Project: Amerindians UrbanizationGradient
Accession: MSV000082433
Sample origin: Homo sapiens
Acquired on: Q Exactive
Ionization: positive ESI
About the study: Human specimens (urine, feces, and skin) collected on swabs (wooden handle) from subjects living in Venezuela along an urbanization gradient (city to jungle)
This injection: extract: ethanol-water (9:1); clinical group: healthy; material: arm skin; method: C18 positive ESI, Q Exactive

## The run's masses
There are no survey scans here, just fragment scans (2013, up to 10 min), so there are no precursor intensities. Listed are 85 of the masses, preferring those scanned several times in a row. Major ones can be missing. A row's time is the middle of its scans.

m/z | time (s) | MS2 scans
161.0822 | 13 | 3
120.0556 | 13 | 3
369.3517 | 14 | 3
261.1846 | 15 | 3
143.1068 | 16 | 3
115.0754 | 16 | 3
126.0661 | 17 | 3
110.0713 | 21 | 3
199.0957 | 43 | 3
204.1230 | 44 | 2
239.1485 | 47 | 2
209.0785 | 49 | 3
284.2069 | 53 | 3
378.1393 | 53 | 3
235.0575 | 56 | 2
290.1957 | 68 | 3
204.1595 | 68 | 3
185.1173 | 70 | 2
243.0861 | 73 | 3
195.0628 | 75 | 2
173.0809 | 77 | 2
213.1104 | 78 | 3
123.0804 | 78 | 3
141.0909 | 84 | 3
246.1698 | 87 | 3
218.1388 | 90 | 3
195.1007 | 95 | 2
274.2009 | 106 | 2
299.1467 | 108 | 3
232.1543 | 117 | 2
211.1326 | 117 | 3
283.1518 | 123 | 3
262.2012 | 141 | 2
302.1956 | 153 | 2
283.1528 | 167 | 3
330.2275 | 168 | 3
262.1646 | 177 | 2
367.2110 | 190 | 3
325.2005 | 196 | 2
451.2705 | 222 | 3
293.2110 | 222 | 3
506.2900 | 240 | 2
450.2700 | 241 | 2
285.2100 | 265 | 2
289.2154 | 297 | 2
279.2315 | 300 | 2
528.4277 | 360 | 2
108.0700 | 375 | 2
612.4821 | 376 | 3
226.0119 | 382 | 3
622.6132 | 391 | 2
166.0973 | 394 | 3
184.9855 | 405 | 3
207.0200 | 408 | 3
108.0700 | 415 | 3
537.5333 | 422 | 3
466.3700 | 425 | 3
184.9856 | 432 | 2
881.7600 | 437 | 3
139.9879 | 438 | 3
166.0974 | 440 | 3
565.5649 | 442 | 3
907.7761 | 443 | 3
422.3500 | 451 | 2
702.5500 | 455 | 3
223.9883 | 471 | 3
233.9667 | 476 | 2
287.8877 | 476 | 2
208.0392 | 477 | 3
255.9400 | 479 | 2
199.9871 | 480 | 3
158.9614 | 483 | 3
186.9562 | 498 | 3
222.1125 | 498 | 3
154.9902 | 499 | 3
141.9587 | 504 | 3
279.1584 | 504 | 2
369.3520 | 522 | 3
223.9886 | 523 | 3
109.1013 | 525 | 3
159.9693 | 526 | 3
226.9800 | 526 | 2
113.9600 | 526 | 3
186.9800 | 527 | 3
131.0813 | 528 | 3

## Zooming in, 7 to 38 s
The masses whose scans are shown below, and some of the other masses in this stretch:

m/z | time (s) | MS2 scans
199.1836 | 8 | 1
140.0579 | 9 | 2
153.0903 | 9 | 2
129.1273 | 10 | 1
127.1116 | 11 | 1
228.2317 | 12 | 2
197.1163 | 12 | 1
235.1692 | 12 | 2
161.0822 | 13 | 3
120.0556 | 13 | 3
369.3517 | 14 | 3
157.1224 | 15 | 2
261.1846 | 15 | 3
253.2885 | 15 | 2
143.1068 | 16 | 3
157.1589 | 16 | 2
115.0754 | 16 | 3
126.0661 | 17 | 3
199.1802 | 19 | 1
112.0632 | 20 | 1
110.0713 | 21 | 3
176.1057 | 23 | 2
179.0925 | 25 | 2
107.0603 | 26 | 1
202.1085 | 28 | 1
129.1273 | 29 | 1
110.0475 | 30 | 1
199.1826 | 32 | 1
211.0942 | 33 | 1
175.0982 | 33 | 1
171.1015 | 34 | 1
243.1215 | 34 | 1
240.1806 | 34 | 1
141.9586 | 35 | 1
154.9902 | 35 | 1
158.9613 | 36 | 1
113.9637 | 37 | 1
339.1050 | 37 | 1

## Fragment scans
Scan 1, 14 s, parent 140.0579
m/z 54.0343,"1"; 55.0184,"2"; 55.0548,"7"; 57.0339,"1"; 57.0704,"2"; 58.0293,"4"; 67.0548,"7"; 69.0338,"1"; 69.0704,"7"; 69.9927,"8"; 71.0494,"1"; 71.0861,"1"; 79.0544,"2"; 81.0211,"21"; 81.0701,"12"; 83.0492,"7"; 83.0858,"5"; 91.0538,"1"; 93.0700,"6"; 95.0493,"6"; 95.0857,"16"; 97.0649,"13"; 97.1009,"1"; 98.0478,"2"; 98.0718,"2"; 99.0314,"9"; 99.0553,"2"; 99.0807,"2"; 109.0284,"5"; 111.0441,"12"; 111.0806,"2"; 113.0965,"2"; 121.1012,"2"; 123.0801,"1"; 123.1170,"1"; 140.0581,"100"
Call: Small ions: 99.0553 C4H7N2O+, 95.0493 C6H7O+, 91.0538 C7H7+, 79.0544 C6H7+, 71.0494 C4H7O+, 69.0338 C4H5O+, 67.0548 C5H7+.

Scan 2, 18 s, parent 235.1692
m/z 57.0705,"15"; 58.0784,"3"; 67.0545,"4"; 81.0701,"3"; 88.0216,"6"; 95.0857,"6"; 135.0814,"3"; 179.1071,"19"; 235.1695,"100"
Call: [M+H]+ of C15H22O2; a weak lead is 3,5-Ditert-butyl-4-hydroxybenzaldehyde, CC(C)(C)c1cc(C=O)cc(C(C)(C)C)c1O or something close to it.
Peak assignments:
m/z 57.0705 C4H9+
m/z 67.0545 C5H7+
m/z 81.0701 C6H9+
m/z 95.0857 C7H11+
m/z 135.0814 C9H11O+
m/z 179.1071 C11H15O2+ (loss of C4H8)
m/z 235.1695 C15H23O2+ (precursor)
Chance of each structure for C15H22O2 [M+H]+:
42% 3,5-Ditert-butyl-4-hydroxybenzaldehyde, CC(C)(C)c1cc(C=O)cc(C(C)(C)C)c1O
6% 3,5-Di-tert-butylsalicylaldehyde, CC(C)(C)c1cc(C=O)c(O)c(C(C)(C)C)c1
52% other

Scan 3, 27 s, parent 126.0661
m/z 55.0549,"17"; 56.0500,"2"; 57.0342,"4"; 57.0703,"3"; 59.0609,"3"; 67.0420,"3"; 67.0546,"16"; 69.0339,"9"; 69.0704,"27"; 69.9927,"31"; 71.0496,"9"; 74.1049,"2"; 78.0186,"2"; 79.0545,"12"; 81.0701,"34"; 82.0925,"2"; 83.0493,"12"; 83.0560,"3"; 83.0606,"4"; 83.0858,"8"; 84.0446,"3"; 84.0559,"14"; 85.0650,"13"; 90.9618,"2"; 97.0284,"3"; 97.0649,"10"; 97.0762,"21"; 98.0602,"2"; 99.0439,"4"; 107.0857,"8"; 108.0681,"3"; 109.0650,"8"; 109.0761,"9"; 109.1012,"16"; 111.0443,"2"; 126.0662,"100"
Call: The ion is C5H8N3O+. A better scan would help confirm this.

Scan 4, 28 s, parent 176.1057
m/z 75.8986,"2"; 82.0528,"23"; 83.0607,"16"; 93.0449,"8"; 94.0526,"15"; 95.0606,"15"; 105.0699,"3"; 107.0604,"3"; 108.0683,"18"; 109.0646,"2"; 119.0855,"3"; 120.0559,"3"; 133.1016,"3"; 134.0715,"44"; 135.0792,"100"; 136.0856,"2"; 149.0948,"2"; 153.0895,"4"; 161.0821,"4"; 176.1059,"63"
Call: Unknown.

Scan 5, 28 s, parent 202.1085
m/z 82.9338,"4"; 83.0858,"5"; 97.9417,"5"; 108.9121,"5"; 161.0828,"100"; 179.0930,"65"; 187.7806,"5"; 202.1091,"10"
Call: The ion is C10H12N5+. A better scan would help confirm this.
Peak assignments:
m/z 161.0828 C8H9N4+ (loss of C2H3N)
m/z 202.1091 C10H12N5+ (precursor)

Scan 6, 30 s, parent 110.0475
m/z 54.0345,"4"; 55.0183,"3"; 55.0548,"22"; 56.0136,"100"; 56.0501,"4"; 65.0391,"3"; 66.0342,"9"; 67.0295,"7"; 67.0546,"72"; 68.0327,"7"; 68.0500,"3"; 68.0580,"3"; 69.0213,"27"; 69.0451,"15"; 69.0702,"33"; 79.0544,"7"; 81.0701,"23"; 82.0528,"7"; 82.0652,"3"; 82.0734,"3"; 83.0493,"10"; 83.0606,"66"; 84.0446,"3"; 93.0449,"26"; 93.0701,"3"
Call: Small ions: 93.0449 C5H5N2+, 69.0451 C3H5N2+, 67.0295 C3H3N2+, 66.0342 C4H4N+, 56.0136 C2H2NO+.

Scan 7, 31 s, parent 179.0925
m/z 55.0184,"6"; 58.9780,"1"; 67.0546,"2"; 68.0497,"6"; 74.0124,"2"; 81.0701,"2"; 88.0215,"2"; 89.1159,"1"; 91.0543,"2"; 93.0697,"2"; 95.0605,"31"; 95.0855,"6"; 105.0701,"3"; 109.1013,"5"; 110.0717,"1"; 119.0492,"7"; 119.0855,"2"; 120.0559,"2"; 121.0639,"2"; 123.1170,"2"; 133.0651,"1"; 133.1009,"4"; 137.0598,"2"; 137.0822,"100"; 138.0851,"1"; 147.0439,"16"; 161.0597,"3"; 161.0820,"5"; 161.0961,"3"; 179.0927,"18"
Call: Ion C8H11N4O+, likely [M+H]+ of C8H10N4O; structure open. A better scan would help confirm this.
Peak assignments:
m/z 55.0184 C3H3O+
m/z 68.0497 C4H6N+
m/z 95.0605 C5H7N2+ (loss of C3H4N2O)
m/z 137.0822 C6H9N4+ (loss of C2H2O)
m/z 161.0820 C8H9N4+ (loss of H2O)
m/z 179.0927 C8H11N4O+ (precursor)

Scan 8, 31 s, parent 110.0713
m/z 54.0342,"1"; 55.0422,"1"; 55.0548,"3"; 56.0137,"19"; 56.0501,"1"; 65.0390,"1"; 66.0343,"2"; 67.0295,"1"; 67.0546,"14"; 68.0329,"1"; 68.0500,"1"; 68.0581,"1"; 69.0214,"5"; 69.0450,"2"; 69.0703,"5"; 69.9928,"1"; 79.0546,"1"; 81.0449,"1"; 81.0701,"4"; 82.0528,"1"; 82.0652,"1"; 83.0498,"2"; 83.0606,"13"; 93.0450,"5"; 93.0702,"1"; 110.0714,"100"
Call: Ion C5H8N3+, likely [M+H]+ of C5H7N3; structure open.

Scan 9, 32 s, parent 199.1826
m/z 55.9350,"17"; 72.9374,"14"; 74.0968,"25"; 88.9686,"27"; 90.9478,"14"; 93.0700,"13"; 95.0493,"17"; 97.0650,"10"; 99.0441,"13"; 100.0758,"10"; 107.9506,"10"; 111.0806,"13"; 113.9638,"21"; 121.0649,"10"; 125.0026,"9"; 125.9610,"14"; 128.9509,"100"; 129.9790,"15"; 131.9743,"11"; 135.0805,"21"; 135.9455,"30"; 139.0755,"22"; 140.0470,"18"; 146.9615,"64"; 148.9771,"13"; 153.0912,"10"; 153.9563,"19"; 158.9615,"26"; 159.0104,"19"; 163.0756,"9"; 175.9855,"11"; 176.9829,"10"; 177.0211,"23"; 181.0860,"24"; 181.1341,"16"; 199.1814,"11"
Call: Small ions: 97.0650 C6H9O+, 74.0968 C4H12N+.

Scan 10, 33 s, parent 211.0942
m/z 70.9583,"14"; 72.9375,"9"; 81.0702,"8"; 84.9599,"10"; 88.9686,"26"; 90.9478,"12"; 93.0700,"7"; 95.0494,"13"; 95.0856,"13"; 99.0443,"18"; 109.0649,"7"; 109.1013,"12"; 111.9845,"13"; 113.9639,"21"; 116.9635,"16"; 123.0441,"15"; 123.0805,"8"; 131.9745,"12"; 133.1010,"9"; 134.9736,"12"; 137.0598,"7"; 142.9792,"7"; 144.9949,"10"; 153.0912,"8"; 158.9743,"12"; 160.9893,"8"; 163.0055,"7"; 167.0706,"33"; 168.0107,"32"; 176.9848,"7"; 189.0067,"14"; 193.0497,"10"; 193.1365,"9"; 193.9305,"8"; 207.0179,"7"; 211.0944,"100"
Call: Best ion formula, uncertain: C9H16NaO4+. Another ion of the same compound would help confirm this.

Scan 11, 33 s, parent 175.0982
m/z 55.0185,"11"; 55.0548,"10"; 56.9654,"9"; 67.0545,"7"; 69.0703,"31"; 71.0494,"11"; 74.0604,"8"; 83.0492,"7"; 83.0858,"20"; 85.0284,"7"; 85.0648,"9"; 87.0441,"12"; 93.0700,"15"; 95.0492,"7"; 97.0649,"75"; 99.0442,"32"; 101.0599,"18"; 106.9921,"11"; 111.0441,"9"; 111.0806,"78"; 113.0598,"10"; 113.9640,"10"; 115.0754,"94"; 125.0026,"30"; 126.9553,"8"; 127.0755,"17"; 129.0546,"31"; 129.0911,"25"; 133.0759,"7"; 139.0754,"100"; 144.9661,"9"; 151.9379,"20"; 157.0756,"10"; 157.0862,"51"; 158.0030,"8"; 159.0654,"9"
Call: Small ions: 157.0862 C8H13O3+, 133.0759 C8H9N2+, 101.0599 C5H9O2+, 99.0442 C5H7O2+, 97.0649 C6H9O+, 87.0441 C4H7O2+, 85.0284 C4H5O2+, 83.0858 C6H11+, 71.0494 C4H7O+, 69.0703 C5H9+, 67.0545 C5H7+, 55.0548 C4H7+, 55.0185 C3H3O+.

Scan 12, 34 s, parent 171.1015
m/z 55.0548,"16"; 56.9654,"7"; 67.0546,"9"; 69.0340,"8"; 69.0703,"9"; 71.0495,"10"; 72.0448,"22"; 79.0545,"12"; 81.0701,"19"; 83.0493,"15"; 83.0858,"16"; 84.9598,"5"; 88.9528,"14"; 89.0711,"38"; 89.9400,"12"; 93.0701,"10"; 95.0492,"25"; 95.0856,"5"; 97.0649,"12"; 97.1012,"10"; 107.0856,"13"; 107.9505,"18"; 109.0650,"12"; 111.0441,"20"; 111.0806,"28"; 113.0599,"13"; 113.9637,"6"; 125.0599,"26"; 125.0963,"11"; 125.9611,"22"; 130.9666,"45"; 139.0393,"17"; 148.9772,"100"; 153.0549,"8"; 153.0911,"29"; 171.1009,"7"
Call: Ion C9H15O3+, likely [M+H]+ of C9H14O3; structure open.
Peak assignments:
m/z 55.0548 C4H7+
m/z 67.0546 C5H7+
m/z 69.0340 C4H5O+
m/z 69.0703 C5H9+
m/z 71.0495 C4H7O+
m/z 79.0545 C6H7+ (loss of C3H8O3)
m/z 81.0701 C6H9+ (loss of C3H6O3)
m/z 83.0493 C5H7O+ (loss of C4H8O2)
m/z 83.0858 C6H11+ (loss of C3H4O3)
m/z 93.0701 C7H9+ (loss of C2H6O3)
m/z 95.0492 C6H7O+ (loss of C3H8O2)
m/z 95.0856 C7H11+ (loss of C2H4O3)
m/z 97.0649 C6H9O+ (loss of C3H6O2)
m/z 97.1012 C7H13+ (loss of C2H2O3)
m/z 107.0856 C8H11+ (loss of CH2O2 + H2O)
m/z 109.0650 C7H9O+ (loss of C2H6O2)
m/z 111.0441 C6H7O2+ (loss of C3H8O)
m/z 111.0806 C7H11O+ (loss of C2H4O2)
m/z 113.0599 C6H9O2+ (loss of C3H6O)
m/z 125.0599 C7H9O2+ (loss of C2H6O)
m/z 153.0911 C9H13O2+ (loss of H2O)
m/z 171.1009 C9H15O3+ (precursor)

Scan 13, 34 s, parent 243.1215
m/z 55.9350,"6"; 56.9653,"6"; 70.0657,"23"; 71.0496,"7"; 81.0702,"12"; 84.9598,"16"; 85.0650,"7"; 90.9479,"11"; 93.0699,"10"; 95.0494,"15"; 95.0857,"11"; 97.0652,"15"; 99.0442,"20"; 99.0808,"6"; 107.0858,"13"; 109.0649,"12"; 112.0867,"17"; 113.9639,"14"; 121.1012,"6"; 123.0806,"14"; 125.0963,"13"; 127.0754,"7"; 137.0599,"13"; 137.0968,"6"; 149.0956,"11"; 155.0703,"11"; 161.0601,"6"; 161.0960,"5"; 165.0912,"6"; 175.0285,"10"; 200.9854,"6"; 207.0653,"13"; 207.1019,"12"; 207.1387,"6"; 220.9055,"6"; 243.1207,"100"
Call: Small ions: 137.0968 C9H13O+, 112.0867 C5H10N3+, 107.0858 C8H11+, 99.0808 C6H11O+, 99.0442 C5H7O2+, 97.0652 C6H9O+, 95.0857 C7H11+, 95.0494 C6H7O+, 93.0699 C7H9+, 85.0650 C5H9O+, 81.0702 C6H9+, 71.0496 C4H7O+, 70.0657 C4H8N+.

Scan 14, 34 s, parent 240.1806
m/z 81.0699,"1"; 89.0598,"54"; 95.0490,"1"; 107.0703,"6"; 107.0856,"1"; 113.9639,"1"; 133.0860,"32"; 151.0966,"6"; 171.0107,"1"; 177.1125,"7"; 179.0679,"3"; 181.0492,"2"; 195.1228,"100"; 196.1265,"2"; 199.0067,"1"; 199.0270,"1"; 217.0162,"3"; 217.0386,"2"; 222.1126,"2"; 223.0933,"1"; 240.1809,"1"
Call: [M+NH4]+ of C10H22O5, probably 3,6,9,12-Tetraoxatetradecan-1-ol, CCOCCOCCOCCOCCO.
Peak assignments:
m/z 89.0598 C4H9O2+
m/z 107.0703 C4H11O3+ (*OCCOCCO)
m/z 151.0966 C6H15O4+ (*OCCOCCOCCO)
m/z 177.1125 C8H17O4+
m/z 195.1228 C8H19O5+ (loss of C2H7N)
m/z 240.1809 C10H26NO5+ (precursor)
Chance of each structure for C10H22O5 [M+NH4]+:
73% 3,6,9,12-Tetraoxatetradecan-1-ol, CCOCCOCCOCCOCCO
27% other

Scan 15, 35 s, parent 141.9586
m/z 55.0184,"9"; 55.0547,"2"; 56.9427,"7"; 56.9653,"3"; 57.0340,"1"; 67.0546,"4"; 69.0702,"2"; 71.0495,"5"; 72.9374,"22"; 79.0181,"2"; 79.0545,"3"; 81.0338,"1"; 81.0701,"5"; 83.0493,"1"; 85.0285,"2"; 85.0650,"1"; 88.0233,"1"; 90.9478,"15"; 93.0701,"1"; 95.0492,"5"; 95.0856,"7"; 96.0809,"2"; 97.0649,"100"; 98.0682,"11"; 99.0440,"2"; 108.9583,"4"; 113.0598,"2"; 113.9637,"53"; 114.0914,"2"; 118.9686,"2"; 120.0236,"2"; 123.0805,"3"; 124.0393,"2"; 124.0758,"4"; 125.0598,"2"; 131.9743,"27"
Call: Reads as iron adduct ion (FeC3H4NO2+).

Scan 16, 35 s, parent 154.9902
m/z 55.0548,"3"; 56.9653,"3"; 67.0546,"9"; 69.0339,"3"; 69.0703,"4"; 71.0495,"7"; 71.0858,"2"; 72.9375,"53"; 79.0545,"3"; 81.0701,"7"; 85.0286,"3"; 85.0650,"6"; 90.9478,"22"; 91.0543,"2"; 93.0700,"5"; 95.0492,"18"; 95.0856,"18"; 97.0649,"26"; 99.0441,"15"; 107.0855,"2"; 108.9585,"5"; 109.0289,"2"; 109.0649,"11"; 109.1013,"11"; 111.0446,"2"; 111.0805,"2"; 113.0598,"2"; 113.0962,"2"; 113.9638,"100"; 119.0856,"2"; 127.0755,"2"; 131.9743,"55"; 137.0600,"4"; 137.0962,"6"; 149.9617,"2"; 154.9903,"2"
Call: Reads as iron adduct ion (FeC4H7N2O+).

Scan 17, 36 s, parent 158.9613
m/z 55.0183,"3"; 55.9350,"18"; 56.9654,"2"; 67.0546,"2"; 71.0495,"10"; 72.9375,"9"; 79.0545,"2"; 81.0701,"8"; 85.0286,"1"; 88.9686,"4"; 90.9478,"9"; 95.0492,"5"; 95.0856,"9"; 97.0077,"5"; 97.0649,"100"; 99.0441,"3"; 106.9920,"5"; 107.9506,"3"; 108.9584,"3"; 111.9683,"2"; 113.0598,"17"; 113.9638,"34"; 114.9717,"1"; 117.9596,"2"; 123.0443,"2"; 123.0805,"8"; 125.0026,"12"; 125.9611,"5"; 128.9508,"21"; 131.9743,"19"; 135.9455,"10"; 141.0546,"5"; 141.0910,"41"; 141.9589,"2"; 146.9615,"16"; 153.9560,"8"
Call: Likely salt cluster ion.

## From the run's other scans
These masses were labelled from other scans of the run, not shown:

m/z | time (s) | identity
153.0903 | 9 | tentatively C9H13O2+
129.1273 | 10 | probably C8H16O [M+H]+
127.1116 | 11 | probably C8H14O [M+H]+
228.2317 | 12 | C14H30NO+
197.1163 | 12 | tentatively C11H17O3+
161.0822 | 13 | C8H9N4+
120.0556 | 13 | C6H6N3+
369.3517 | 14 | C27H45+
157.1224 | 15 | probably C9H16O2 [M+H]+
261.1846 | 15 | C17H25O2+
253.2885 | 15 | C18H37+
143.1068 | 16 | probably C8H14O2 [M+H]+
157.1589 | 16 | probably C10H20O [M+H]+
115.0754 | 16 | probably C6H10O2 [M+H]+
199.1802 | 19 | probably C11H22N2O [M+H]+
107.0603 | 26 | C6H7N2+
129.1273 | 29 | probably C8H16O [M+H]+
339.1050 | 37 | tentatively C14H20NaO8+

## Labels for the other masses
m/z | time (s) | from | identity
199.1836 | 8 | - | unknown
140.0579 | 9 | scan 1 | unknown
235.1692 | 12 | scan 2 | tentatively 3,5-Ditert-butyl-4-hydroxybenzaldehyde or an isomer, C15H22O2 [M+H]+, usually a lab contaminant
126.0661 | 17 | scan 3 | probably C5H8N3O+
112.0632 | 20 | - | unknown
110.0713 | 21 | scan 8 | probably C5H7N3 [M+H]+
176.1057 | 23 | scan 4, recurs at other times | unknown (perhaps background, or a peak's tail)
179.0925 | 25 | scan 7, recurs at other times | probably C8H10N4O [M+H]+ (perhaps background, or a peak's tail)
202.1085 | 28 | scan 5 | probably C10H12N5+
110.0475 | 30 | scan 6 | unknown
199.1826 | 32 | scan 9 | unknown
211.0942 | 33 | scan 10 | tentatively C9H16NaO4+
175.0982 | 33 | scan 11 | unknown
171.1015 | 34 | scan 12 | probably C9H14O3 [M+H]+
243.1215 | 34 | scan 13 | unknown
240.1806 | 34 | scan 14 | likely 3,6,9,12-Tetraoxatetradecan-1-ol, C10H22O5 [M+NH4]+, usually a lab contaminant
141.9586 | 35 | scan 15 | probably an iron adduct ion
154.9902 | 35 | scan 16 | probably an iron adduct ion
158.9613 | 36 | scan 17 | probably a salt cluster ion
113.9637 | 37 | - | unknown